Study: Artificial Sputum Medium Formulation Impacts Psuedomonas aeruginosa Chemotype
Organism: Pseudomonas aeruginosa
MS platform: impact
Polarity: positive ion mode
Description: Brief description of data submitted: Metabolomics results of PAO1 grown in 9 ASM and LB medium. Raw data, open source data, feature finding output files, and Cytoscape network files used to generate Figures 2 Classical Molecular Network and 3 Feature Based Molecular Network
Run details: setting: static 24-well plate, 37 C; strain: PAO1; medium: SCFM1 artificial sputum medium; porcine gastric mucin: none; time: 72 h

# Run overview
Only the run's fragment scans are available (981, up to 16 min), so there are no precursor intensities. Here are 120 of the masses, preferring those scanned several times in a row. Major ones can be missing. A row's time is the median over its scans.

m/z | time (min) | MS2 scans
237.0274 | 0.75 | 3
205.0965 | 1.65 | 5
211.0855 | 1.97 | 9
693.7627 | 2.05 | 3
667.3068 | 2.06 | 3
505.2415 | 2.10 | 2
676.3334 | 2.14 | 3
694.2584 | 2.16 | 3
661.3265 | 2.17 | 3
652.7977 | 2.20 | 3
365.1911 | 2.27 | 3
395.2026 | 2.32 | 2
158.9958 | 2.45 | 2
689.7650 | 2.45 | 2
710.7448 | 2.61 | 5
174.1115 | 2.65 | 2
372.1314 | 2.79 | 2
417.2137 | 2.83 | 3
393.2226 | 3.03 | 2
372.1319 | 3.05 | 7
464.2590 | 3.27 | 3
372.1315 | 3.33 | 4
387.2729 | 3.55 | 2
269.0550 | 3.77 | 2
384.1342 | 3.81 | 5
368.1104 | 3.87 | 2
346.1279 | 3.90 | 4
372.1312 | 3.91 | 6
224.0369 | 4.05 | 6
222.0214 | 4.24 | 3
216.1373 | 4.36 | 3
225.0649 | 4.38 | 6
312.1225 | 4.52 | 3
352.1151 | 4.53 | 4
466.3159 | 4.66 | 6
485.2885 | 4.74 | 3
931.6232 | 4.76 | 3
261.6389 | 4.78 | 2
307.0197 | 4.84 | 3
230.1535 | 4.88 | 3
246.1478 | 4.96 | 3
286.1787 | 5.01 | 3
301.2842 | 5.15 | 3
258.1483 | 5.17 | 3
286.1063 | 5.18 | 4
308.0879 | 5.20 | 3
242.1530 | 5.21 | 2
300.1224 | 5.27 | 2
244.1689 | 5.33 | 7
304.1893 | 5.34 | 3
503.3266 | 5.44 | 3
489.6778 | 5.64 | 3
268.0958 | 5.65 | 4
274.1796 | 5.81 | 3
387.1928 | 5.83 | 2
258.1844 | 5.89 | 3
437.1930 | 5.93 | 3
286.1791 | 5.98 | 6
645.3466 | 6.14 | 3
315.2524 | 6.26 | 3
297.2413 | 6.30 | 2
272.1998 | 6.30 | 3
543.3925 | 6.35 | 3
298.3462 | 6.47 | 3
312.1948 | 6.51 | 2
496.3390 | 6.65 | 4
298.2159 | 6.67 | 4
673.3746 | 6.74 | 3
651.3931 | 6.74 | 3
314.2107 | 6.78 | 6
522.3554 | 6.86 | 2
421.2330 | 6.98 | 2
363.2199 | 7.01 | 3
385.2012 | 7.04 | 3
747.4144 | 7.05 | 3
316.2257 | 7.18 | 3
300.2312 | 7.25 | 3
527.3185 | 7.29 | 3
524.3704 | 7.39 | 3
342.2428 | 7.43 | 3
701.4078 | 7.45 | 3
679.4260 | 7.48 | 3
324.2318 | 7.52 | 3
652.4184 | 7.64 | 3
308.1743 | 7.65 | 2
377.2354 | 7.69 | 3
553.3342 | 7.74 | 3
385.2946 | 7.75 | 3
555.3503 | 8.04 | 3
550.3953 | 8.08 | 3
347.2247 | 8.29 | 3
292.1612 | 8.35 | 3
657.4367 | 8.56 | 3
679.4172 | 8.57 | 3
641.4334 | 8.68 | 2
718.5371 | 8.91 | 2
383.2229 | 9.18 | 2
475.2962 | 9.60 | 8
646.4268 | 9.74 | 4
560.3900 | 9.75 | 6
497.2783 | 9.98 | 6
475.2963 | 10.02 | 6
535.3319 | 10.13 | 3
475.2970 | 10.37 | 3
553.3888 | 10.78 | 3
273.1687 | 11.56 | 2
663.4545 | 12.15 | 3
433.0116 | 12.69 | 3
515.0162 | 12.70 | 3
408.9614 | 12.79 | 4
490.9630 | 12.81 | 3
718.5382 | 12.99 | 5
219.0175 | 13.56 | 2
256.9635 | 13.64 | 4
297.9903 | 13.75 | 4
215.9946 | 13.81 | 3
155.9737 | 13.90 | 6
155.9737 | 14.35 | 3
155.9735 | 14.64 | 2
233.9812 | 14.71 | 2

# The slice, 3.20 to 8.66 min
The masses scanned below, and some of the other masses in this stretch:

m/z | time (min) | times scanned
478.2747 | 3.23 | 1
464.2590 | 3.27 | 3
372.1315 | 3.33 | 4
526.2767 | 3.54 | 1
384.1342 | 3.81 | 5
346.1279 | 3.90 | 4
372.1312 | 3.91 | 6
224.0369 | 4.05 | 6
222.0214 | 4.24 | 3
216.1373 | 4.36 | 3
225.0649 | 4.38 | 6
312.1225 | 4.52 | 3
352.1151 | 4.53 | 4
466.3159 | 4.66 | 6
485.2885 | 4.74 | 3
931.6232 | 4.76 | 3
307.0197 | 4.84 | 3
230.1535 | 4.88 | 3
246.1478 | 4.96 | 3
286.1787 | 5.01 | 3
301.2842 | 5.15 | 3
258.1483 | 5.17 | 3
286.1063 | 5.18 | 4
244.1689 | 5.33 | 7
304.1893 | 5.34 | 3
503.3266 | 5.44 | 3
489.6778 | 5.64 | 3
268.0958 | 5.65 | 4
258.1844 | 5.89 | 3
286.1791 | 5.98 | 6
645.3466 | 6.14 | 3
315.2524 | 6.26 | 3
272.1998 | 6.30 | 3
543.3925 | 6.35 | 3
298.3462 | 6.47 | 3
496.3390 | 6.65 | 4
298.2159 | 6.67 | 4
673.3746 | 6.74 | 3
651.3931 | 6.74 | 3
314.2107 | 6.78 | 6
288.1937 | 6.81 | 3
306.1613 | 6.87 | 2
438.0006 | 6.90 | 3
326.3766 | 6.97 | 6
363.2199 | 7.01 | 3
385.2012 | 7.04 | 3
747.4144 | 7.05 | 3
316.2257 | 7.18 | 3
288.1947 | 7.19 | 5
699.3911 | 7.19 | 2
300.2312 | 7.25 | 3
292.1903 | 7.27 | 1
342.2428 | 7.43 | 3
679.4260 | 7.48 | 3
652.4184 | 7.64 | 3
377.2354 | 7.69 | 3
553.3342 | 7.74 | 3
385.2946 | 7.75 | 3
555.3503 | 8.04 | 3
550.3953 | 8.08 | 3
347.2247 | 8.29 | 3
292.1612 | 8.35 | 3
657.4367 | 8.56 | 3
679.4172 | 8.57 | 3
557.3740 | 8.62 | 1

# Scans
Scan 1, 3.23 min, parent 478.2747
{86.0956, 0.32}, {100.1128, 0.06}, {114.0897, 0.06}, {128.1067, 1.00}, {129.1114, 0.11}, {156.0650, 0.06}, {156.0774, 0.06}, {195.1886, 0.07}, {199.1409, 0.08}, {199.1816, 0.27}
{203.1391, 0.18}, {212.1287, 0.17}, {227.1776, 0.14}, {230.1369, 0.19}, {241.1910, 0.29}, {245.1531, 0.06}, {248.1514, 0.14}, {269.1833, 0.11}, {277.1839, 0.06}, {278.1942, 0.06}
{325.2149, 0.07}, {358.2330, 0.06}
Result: Ion C21H40N3O9+, likely [M+H]+ of C21H39N3O9; structure open. Estimated probability 0.86.
Peaks:
86.0956 = C5H12N+
114.0897 = C6H12NO+
128.1067 = C7H14NO+
156.0650 = C7H10NO3+
212.1287 = C14H16N2+•
227.1776 = C17H23+
230.1369 = C11H20NO4+
245.1531 = C16H21O2+
248.1514 = C14H20N2O2+•
269.1833 = C14H25N2O3+
278.1942 = C13H28NO5+

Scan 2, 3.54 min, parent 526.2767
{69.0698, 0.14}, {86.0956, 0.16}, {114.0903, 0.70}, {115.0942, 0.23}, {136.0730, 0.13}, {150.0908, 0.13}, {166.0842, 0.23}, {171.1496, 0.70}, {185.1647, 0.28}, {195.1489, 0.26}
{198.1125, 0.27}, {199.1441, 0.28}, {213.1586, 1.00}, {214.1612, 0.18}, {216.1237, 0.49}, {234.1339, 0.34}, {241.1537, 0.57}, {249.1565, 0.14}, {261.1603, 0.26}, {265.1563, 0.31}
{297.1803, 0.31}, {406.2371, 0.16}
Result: Fragments with one fitting formula: 150.0908 C9H12NO+, 86.0956 C5H12N+, 69.0698 C5H9+. Possible markers: 86.0956 (leucine or isoleucine immonium).

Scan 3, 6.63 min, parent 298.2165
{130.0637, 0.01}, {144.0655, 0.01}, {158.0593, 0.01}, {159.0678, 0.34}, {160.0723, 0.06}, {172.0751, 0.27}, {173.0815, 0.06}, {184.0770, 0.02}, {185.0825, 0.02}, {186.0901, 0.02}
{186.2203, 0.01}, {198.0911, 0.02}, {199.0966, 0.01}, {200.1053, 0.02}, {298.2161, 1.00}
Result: Ion C20H28NO+, likely [M+H]+ of C20H27NO; structure open. Estimated probability 0.79. Class: Quinolines and derivatives. A better scan would help confirm this.
Candidates for C20H27NO [M+H]+, with the chance of each:
2-undec-3-enyl-1H-quinolin-4-one, CCCCCCCC=CCCc1cc(=O)c2ccccc2[nH]1: 0.18
3-ethyl-2-non-2-enyl-1H-quinolin-4-one, CCCCCCC=CCc1[nH]c2ccccc2c(=O)c1CC: 0.12
3-ethyl-2-non-1-enyl-1H-quinolin-4-one, CCCCCCCC=Cc1[nH]c2ccccc2c(=O)c1CC: 0.07
2-[(Z)-undec-4-enyl]-1H-quinolin-4-one, CCCCCCC=CCCCc1cc(=O)c2ccccc2[nH]1: 0.05
none of these: 0.58
Peaks:
159.0678 = C10H9NO+•
172.0751 = C11H10NO+
173.0815 = C11H11NO+•
186.0901 = C12H12NO+
200.1053 = C13H14NO+ (loss of C7H14)
298.2161 = C20H28NO+ precursor

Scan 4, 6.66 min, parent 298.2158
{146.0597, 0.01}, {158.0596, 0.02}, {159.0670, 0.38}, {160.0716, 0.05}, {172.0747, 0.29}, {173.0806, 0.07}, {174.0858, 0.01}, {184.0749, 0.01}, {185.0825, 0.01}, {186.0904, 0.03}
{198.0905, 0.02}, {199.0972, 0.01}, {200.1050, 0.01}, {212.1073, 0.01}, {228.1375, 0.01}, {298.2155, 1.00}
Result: [M+H]+ of C20H27NO; a weak lead is CCCCCCCCC=CCc1cc(=O)c2ccccc2[nH]1 or something close to it. Estimated probability 0.53. Class: Quinolines and derivatives.
Peaks:
158.0596 = C10H8NO+
159.0670 = C10H9NO+•
172.0747 = C11H10NO+
186.0904 = C12H12NO+
198.0905 = C13H12NO+
298.2155 = C20H28NO+ precursor

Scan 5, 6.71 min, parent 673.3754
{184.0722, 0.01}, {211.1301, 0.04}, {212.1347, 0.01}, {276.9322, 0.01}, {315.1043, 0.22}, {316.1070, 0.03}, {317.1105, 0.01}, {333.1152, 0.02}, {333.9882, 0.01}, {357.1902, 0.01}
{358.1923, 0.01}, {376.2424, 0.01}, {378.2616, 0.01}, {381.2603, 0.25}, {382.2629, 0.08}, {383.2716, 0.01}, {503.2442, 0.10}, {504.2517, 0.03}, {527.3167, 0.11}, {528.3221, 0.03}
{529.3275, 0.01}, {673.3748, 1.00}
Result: [M+Na]+ of C32H58O13; a weak lead is Rha-Rha-C10-C10, CCCCCCCC(CC(=O)O)OC(=O)CC(CCCCCCC)OC1OC(C)C(O)C(O)C1OC1OC(C)C(O)C(O)C1O or something close to it. Estimated probability 0.67. Class: Fatty Acyls.
Peaks:
211.1301 = C10H20NaO3+
357.1902 = C18H29O7+
527.3167 = C26H48NaO9+
673.3748 = C32H58NaO13+ precursor

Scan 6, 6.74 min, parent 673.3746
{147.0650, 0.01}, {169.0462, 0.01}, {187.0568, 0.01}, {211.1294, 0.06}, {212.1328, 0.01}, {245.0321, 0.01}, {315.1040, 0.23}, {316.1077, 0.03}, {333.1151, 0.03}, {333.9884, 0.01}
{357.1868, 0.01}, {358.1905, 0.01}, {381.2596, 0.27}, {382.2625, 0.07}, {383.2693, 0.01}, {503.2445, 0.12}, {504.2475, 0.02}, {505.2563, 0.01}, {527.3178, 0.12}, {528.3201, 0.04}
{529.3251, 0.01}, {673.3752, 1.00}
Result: [M+Na]+ of C32H58O13; a weak lead is Rha-Rha-C10-C10, CCCCCCCC(CC(=O)O)OC(=O)CC(CCCCCCC)OC1OC(C)C(O)C(O)C1OC1OC(C)C(O)C(O)C1O or something close to it. Estimated probability 0.67. Class: Fatty Acyls.
Peaks:
169.0462 = C6H10NaO4+
211.1294 = C10H20NaO3+
673.3752 = C32H58NaO13+ precursor

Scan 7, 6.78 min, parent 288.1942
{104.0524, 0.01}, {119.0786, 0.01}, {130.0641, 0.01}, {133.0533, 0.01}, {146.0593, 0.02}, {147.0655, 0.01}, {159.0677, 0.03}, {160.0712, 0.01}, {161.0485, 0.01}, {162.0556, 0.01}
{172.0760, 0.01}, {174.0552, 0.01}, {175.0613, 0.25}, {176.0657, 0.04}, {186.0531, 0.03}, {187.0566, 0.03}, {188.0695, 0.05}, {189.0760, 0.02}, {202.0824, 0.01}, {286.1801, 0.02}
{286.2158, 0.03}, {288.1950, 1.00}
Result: Composition C18H26NO2+; not identified further. A better scan would help confirm this. Estimated probability 0.95.
Peaks:
130.0641 = C9H8N+
146.0593 = C9H8NO+
175.0613 = C10H9NO2+•
188.0695 = C11H10NO2+
288.1950 = C18H26NO2+ precursor

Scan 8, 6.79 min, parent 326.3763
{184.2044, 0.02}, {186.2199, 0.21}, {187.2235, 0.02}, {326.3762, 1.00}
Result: Likely Didecyl-dimethylammonium, CCCCCCCCCC[N+](C)(C)CCCCCCCCCC or a close isomer (C22H48N, [M]+). Estimated probability 0.81. Class: Organonitrogen compounds.
Peaks:
184.2044 = C12H26N+
186.2199 = C12H28N+
326.3762 = C22H48N+ precursor

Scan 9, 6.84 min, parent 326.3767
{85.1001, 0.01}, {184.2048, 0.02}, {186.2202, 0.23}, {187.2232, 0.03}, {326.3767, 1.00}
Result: Likely Didecyl-dimethylammonium, CCCCCCCCCC[N+](C)(C)CCCCCCCCCC or a close isomer (C22H48N, [M]+). Estimated probability 0.81. Class: Organonitrogen compounds.
Peaks:
184.2048 = C12H26N+
186.2202 = C12H28N+
326.3767 = C22H48N+ precursor

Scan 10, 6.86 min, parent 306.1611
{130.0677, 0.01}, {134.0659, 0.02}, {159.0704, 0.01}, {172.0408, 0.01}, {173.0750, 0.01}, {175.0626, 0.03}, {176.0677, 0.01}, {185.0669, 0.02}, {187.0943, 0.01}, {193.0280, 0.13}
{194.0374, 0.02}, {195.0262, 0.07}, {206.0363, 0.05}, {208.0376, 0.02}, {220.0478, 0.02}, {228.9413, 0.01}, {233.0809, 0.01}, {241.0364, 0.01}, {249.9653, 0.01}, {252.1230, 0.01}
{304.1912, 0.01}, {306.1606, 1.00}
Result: Ion C18H25ClNO+, likely [M+H]+ of C18H24ClNO; structure open.

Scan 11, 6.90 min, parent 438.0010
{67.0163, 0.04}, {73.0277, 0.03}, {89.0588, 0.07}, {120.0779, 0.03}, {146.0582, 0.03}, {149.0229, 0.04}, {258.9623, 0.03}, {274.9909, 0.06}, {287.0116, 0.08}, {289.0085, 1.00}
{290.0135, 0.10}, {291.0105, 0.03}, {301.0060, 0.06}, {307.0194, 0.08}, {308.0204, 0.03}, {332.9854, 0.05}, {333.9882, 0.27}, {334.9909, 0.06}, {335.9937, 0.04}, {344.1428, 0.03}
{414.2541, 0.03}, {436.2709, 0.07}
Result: Fragments with one fitting formula: 89.0588 C4H9O2+.

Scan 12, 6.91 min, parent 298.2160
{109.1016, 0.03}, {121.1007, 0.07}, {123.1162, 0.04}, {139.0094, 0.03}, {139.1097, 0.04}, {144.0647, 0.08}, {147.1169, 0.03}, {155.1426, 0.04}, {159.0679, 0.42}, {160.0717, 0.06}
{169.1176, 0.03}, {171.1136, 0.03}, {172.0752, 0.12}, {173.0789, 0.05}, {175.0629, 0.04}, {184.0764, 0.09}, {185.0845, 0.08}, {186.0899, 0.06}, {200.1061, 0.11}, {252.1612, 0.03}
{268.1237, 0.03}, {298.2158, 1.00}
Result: Ion C20H28NO+, likely [M+H]+ of C20H27NO; structure open.

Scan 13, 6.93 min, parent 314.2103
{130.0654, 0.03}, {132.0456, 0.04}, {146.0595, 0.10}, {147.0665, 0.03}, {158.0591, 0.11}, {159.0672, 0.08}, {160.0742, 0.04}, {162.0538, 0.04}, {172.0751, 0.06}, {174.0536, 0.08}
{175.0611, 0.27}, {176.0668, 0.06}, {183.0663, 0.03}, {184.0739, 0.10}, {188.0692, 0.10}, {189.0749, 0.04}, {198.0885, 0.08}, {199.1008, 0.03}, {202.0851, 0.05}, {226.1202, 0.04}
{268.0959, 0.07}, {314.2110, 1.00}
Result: Formula candidates: C20H28NO2+ 0.83. Top candidate: [M+H]+ of C20H27NO2. Under C20H28NO2+: assigned ions: 226.1202 C15H16NO+, 202.0851 C12H12NO2+, 188.0692 C11H10NO2+, 174.0536 C10H8NO2+, 172.0751 C11H10NO+, 162.0538 C9H8NO2+, 160.0742 C10H10NO+, 158.0591 C10H8NO+, 146.0595 C9H8NO+.

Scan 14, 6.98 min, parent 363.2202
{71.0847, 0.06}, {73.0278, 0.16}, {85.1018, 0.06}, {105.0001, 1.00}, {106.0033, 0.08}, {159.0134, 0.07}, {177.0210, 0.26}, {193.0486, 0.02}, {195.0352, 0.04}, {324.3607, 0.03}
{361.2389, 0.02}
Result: Tentative composition C18H35O5S+. Another ion of the same compound would help confirm this. Estimated probability 0.50.
Peaks:
71.0847 = C5H11+
73.0278 = C3H5O2+
105.0001 = C3H5O2S+
177.0210 = C6H9O4S+

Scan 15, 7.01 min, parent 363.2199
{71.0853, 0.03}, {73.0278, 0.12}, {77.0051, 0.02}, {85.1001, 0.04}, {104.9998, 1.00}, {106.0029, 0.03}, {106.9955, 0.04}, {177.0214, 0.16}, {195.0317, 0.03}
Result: Tentative composition C18H35O5S+. Another ion of the same compound would help confirm this. Estimated probability 0.63.
Peaks:
73.0278 = C3H5O2+
85.1001 = C6H13+
104.9998 = C3H5O2S+
177.0214 = C6H9O4S+

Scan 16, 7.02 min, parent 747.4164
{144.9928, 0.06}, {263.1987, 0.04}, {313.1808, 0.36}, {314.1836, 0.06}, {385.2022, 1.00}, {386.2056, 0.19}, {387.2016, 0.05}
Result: Tentative composition C36H68NaO10S2+. Estimated probability 0.81.
Peaks:
144.9928 = C3H6NaO3S+
313.1808 = C17H29O3S+
385.2022 = C20H33O5S+

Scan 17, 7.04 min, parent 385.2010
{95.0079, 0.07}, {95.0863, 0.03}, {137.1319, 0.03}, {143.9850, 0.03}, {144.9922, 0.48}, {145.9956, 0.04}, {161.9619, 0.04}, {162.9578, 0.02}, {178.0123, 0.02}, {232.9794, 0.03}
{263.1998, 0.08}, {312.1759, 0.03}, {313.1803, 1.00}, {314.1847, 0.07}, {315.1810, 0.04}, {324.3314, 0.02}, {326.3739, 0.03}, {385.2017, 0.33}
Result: Tentative composition C18H34NaO5S+. Estimated probability 0.71.
Candidates for C18H34O5S [M+Na]+, with the chance of each:
CCCCCCCCCCCCOC(=O)CCS(=O)CCC(=O)O (in silico): 0.13
none of these: 0.87
Peaks:
144.9922 = C3H6NaO3S+
263.1998 = C17H27O2+
385.2017 = C18H34NaO5S+ precursor

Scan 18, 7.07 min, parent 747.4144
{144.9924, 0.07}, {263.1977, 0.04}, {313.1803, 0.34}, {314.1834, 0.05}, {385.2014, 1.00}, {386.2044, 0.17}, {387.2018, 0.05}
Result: Tentative composition C36H68NaO10S2+. Estimated probability 0.81.
Peaks:
144.9924 = C3H6NaO3S+
387.2018 = C16H35O8S+

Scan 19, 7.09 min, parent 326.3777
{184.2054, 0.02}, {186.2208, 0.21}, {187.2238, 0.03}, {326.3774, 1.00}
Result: Likely Didecyl-dimethylammonium, CCCCCCCCCC[N+](C)(C)CCCCCCCCCC or a close isomer (C22H48N, [M]+). Estimated probability 0.81. Class: Organonitrogen compounds.
Peaks:
184.2054 = C12H26N+
186.2208 = C12H28N+
326.3774 = C22H48N+ precursor

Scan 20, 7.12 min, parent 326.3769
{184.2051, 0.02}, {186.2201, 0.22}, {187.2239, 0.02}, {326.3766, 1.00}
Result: Likely Didecyl-dimethylammonium, CCCCCCCCCC[N+](C)(C)CCCCCCCCCC or a close isomer (C22H48N, [M]+). Estimated probability 0.81. Class: Organonitrogen compounds.
Peaks:
184.2051 = C12H26N+
186.2201 = C12H28N+
326.3766 = C22H48N+ precursor

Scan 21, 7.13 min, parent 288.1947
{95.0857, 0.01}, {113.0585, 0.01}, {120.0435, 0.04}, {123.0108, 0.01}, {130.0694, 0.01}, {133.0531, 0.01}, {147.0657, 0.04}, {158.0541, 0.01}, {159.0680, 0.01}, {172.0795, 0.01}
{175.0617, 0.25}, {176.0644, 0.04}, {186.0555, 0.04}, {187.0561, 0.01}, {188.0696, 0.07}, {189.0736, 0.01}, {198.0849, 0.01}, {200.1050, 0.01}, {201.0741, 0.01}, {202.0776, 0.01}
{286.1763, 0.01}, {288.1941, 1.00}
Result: Composition C18H26NO2+; not identified further. Estimated probability 0.98. Class: Quinolines and derivatives. A better scan would help confirm this.
Peaks:
120.0435 = C7H6NO+
175.0617 = C10H9NO2+•
188.0696 = C11H10NO2+
288.1941 = C18H26NO2+ precursor

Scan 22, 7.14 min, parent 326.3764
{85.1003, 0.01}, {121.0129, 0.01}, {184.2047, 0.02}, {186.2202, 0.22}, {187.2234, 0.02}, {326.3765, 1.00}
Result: Likely Didecyl-dimethylammonium, CCCCCCCCCC[N+](C)(C)CCCCCCCCCC or a close isomer (C22H48N, [M]+). Estimated probability 0.81. Class: Organonitrogen compounds.
Peaks:
184.2047 = C12H26N+
186.2202 = C12H28N+
326.3765 = C22H48N+ precursor

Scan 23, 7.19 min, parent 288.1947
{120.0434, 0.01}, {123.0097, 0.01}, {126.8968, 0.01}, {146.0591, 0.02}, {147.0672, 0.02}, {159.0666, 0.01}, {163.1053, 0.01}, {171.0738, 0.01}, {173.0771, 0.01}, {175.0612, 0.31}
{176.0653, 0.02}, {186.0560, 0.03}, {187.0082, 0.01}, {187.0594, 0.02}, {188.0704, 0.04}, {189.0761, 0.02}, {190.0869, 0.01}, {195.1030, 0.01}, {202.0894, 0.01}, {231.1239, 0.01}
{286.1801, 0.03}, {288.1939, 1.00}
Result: Composition C18H26NO2+; not identified further. Estimated probability 0.98. Class: Quinolines and derivatives. A better scan would help confirm this.
Peaks:
146.0591 = C9H8NO+
175.0612 = C10H9NO2+•
288.1939 = C18H26NO2+ precursor

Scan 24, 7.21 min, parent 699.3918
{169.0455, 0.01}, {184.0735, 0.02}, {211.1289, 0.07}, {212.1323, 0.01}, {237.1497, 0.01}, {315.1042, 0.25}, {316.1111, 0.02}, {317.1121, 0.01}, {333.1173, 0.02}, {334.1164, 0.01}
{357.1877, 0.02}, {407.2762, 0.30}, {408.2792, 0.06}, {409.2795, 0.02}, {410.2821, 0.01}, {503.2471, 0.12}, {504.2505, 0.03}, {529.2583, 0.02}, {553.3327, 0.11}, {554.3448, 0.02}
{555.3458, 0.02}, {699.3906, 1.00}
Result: Ion C34H60NaO13+, likely [M+Na]+ of C34H60O13; structure open. Estimated probability 0.98. Class: Fatty Acyls.
Candidates for C34H60O13 [M+Na]+, with the chance of each:
CCCCCCCC=CC(CC(=O)O)OC(=O)CC(CCCCCCC)OC1OC(C)C(O)C(O)C1OC1OC(C)C(O)C(O)C1O (in silico): 0.12
none of these: 0.88
Peaks:
169.0455 = C6H10NaO4+
211.1289 = C10H20NaO3+
333.1173 = C14H21O9+
503.2471 = C24H39O11+
555.3458 = C28H52NaO9+
699.3906 = C34H60NaO13+ precursor

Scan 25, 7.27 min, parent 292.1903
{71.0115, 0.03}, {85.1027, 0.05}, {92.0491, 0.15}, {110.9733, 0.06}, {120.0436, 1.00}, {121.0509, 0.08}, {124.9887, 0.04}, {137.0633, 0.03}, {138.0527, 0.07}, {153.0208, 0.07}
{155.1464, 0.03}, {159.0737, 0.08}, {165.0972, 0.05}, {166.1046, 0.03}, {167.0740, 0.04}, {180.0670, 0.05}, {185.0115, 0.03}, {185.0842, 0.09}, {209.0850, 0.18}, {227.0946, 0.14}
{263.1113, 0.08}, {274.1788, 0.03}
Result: Ion C17H26NO3+, likely [M+H]+ of C17H25NO3; structure open. Estimated probability 0.79.
Candidates for C17H25NO3 [M+H]+, with the chance of each:
2-(decanoylamino)benzoic acid, CCCCCCCCCC(=O)Nc1ccccc1C(=O)O: 0.34
none of these: 0.66
Peaks:
92.0491 = C6H6N+
120.0436 = C7H6NO+

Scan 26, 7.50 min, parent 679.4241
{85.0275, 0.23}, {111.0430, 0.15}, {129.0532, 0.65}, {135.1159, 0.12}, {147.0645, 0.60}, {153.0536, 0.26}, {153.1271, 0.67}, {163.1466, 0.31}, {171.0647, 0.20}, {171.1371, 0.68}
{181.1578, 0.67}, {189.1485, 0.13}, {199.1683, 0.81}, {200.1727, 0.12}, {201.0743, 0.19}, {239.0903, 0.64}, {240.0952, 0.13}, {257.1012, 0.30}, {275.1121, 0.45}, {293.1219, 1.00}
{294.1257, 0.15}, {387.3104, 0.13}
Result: [M+H]+ of C34H62O13; a weak lead is CCCCCCCCCC(CC(=O)OC(CCCCCCC)CC(=O)O)OC1OC(C)C(O)C(O)C1OC1OC(C)C(O)C(O)C1O or something close to it. Estimated probability 0.52. Class: Fatty Acyls.
Candidates for C34H62O13 [M+H]+, with the chance of each:
CCCCCCCCCC(CC(=O)OC(CCCCCCC)CC(=O)O)OC1OC(C)C(O)C(O)C1OC1OC(C)C(O)C(O)C1O: 0.18
CCCCCCCCCC(CC(=O)O)OC(=O)CC(CCCCCCC)OC1OC(C)C(O)C(O)C1OC1OC(C)C(O)C(O)C1O: 0.14
none of these: 0.68
Peaks:
85.0275 = C4H5O2+
111.0430 = C6H7O2+
129.0532 = C6H9O3+
135.1159 = C10H15+
147.0645 = C6H11O4+
153.0536 = C8H9O3+
153.1271 = C10H17O+
163.1466 = C12H19+
171.0647 = C8H11O4+
171.1371 = C10H19O2+
181.1578 = C12H21O+
199.1683 = C12H23O2+
201.0743 = C9H13O5+
239.0903 = C12H15O5+
257.1012 = C12H17O6+
275.1121 = C12H19O7+
293.1219 = C12H21O8+

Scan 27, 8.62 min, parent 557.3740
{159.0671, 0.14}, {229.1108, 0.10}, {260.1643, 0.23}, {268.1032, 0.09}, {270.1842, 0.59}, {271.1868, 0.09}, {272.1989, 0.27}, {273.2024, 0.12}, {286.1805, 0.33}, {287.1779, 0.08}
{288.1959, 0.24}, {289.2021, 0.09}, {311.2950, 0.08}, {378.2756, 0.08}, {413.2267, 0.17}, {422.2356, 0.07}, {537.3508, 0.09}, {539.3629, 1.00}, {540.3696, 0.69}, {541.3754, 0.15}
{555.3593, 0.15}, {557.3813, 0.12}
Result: Neutral losses: H2O to 539.3629.

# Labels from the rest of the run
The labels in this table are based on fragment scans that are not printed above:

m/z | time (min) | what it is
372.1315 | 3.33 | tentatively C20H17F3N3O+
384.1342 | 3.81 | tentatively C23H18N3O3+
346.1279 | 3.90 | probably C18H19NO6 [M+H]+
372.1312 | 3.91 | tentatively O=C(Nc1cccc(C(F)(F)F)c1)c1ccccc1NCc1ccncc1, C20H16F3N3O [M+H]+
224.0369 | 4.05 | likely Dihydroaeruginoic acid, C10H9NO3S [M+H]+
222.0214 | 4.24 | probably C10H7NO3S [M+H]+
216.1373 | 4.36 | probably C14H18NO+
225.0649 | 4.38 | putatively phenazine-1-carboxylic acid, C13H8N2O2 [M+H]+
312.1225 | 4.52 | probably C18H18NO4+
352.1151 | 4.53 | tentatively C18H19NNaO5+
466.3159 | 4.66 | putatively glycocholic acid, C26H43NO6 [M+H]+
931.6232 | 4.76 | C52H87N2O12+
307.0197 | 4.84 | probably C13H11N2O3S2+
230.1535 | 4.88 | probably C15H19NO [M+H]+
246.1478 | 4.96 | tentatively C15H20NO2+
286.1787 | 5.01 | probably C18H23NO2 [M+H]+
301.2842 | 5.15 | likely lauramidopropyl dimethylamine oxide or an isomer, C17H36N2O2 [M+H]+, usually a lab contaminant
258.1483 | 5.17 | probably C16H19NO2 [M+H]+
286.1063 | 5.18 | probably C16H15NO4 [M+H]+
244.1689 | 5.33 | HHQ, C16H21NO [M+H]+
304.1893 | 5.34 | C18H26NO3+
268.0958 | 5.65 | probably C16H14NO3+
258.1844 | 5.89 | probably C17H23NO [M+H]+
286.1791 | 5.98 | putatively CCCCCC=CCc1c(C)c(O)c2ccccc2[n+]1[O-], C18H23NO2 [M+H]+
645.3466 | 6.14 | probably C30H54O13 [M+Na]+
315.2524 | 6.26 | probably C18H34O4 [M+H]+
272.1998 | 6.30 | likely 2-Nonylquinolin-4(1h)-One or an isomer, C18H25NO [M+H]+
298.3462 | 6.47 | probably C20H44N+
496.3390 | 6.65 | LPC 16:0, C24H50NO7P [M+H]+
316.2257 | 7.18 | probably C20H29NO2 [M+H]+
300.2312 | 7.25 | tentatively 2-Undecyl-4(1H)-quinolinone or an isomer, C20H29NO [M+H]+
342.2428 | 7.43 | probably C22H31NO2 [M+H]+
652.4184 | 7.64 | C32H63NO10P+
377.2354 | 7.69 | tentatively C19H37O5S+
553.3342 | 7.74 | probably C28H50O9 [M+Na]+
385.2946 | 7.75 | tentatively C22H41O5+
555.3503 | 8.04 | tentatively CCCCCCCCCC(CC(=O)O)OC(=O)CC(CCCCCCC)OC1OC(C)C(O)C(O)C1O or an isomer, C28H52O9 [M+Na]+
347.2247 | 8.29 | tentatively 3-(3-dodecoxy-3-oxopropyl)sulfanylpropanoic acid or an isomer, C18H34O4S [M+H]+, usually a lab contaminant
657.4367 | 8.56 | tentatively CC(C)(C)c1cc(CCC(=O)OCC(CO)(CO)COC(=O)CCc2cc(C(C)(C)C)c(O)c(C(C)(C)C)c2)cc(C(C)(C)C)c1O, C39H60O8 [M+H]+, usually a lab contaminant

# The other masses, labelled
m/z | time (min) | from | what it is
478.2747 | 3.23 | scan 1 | probably C21H39N3O9 [M+H]+
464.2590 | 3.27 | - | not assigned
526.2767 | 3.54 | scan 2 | not assigned
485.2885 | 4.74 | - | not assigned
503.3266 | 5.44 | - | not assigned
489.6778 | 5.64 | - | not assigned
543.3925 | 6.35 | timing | probably [2M+H]+ of the molecule that gives 272.1998 (likely 2-Nonylquinolin-4(1h)-One or an isomer)
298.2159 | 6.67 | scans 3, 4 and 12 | tentatively CCCCCCCCC=CCc1cc(=O)c2ccccc2[nH]1 or an isomer, C20H27NO [M+H]+
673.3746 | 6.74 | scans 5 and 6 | tentatively Rha-Rha-C10-C10 or an isomer, C32H58O13 [M+Na]+
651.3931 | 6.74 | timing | probably [M+H]+ of the molecule that gives 673.3746 (tentatively Rha-Rha-C10-C10 or an isomer)
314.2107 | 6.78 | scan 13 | not assigned
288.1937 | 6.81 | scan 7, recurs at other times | probably C18H26NO2+ (perhaps background, or a peak's tail)
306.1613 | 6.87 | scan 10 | probably C18H24ClNO [M+H]+
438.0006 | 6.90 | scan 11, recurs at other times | not assigned (perhaps background, or a peak's tail)
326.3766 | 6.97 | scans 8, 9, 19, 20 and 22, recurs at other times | likely Didecyl-dimethylammonium or an isomer, C22H48N [M]+, usually a lab contaminant (perhaps background, or a peak's tail)
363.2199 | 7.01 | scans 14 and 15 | tentatively C18H35O5S+
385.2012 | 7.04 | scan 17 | tentatively C18H34NaO5S+
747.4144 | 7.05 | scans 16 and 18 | tentatively C36H68NaO10S2+
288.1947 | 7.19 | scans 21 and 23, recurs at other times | probably C18H26NO2+ (perhaps background, or a peak's tail)
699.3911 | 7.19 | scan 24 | probably C34H60O13 [M+Na]+
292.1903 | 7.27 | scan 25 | probably C17H25NO3 [M+H]+
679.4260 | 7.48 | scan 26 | tentatively CCCCCCCCCC(CC(=O)OC(CCCCCCC)CC(=O)O)OC1OC(C)C(O)C(O)C1OC1OC(C)C(O)C(O)C1O or an isomer, C34H62O13 [M+H]+
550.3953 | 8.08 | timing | probably [M+NH4]+ of the molecule that gives 555.3503 (C28H52O9)
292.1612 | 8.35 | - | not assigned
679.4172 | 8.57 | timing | probably [M+Na]+ of the molecule that gives 657.4367 (C39H60O8), usually a lab contaminant
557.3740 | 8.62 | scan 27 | not assigned

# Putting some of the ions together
- At 6.30 min, 2 masses probably come from one molecule, likely 2-Nonylquinolin-4(1h)-One or an isomer (C18H25NO): 272.1998 [M+H]+ and 543.3925 [2M+H]+.
- At 6.74 min, 2 masses probably come from one molecule, tentatively Rha-Rha-C10-C10 or an isomer (C32H58O13): 673.3746 [M+Na]+ and 651.3931 [M+H]+.
- At 8.04 min, 2 masses probably come from one molecule, tentatively CCCCCCCCCC(CC(=O)O)OC(=O)CC(CCCCCCC)OC1OC(C)C(O)C(O)C1O or an isomer (C28H52O9): 555.3503 [M+Na]+ and 550.3953 [M+NH4]+.
- At 8.56 min, 2 masses probably come from one molecule, tentatively CC(C)(C)c1cc(CCC(=O)OCC(CO)(CO)COC(=O)CCc2cc(C(C)(C)C)c(O)c(C(C)(C)C)c2)cc(C(C)(C)C)c1O (C39H60O8), usually a lab contaminant: 657.4367 [M+H]+ and 679.4172 [M+Na]+.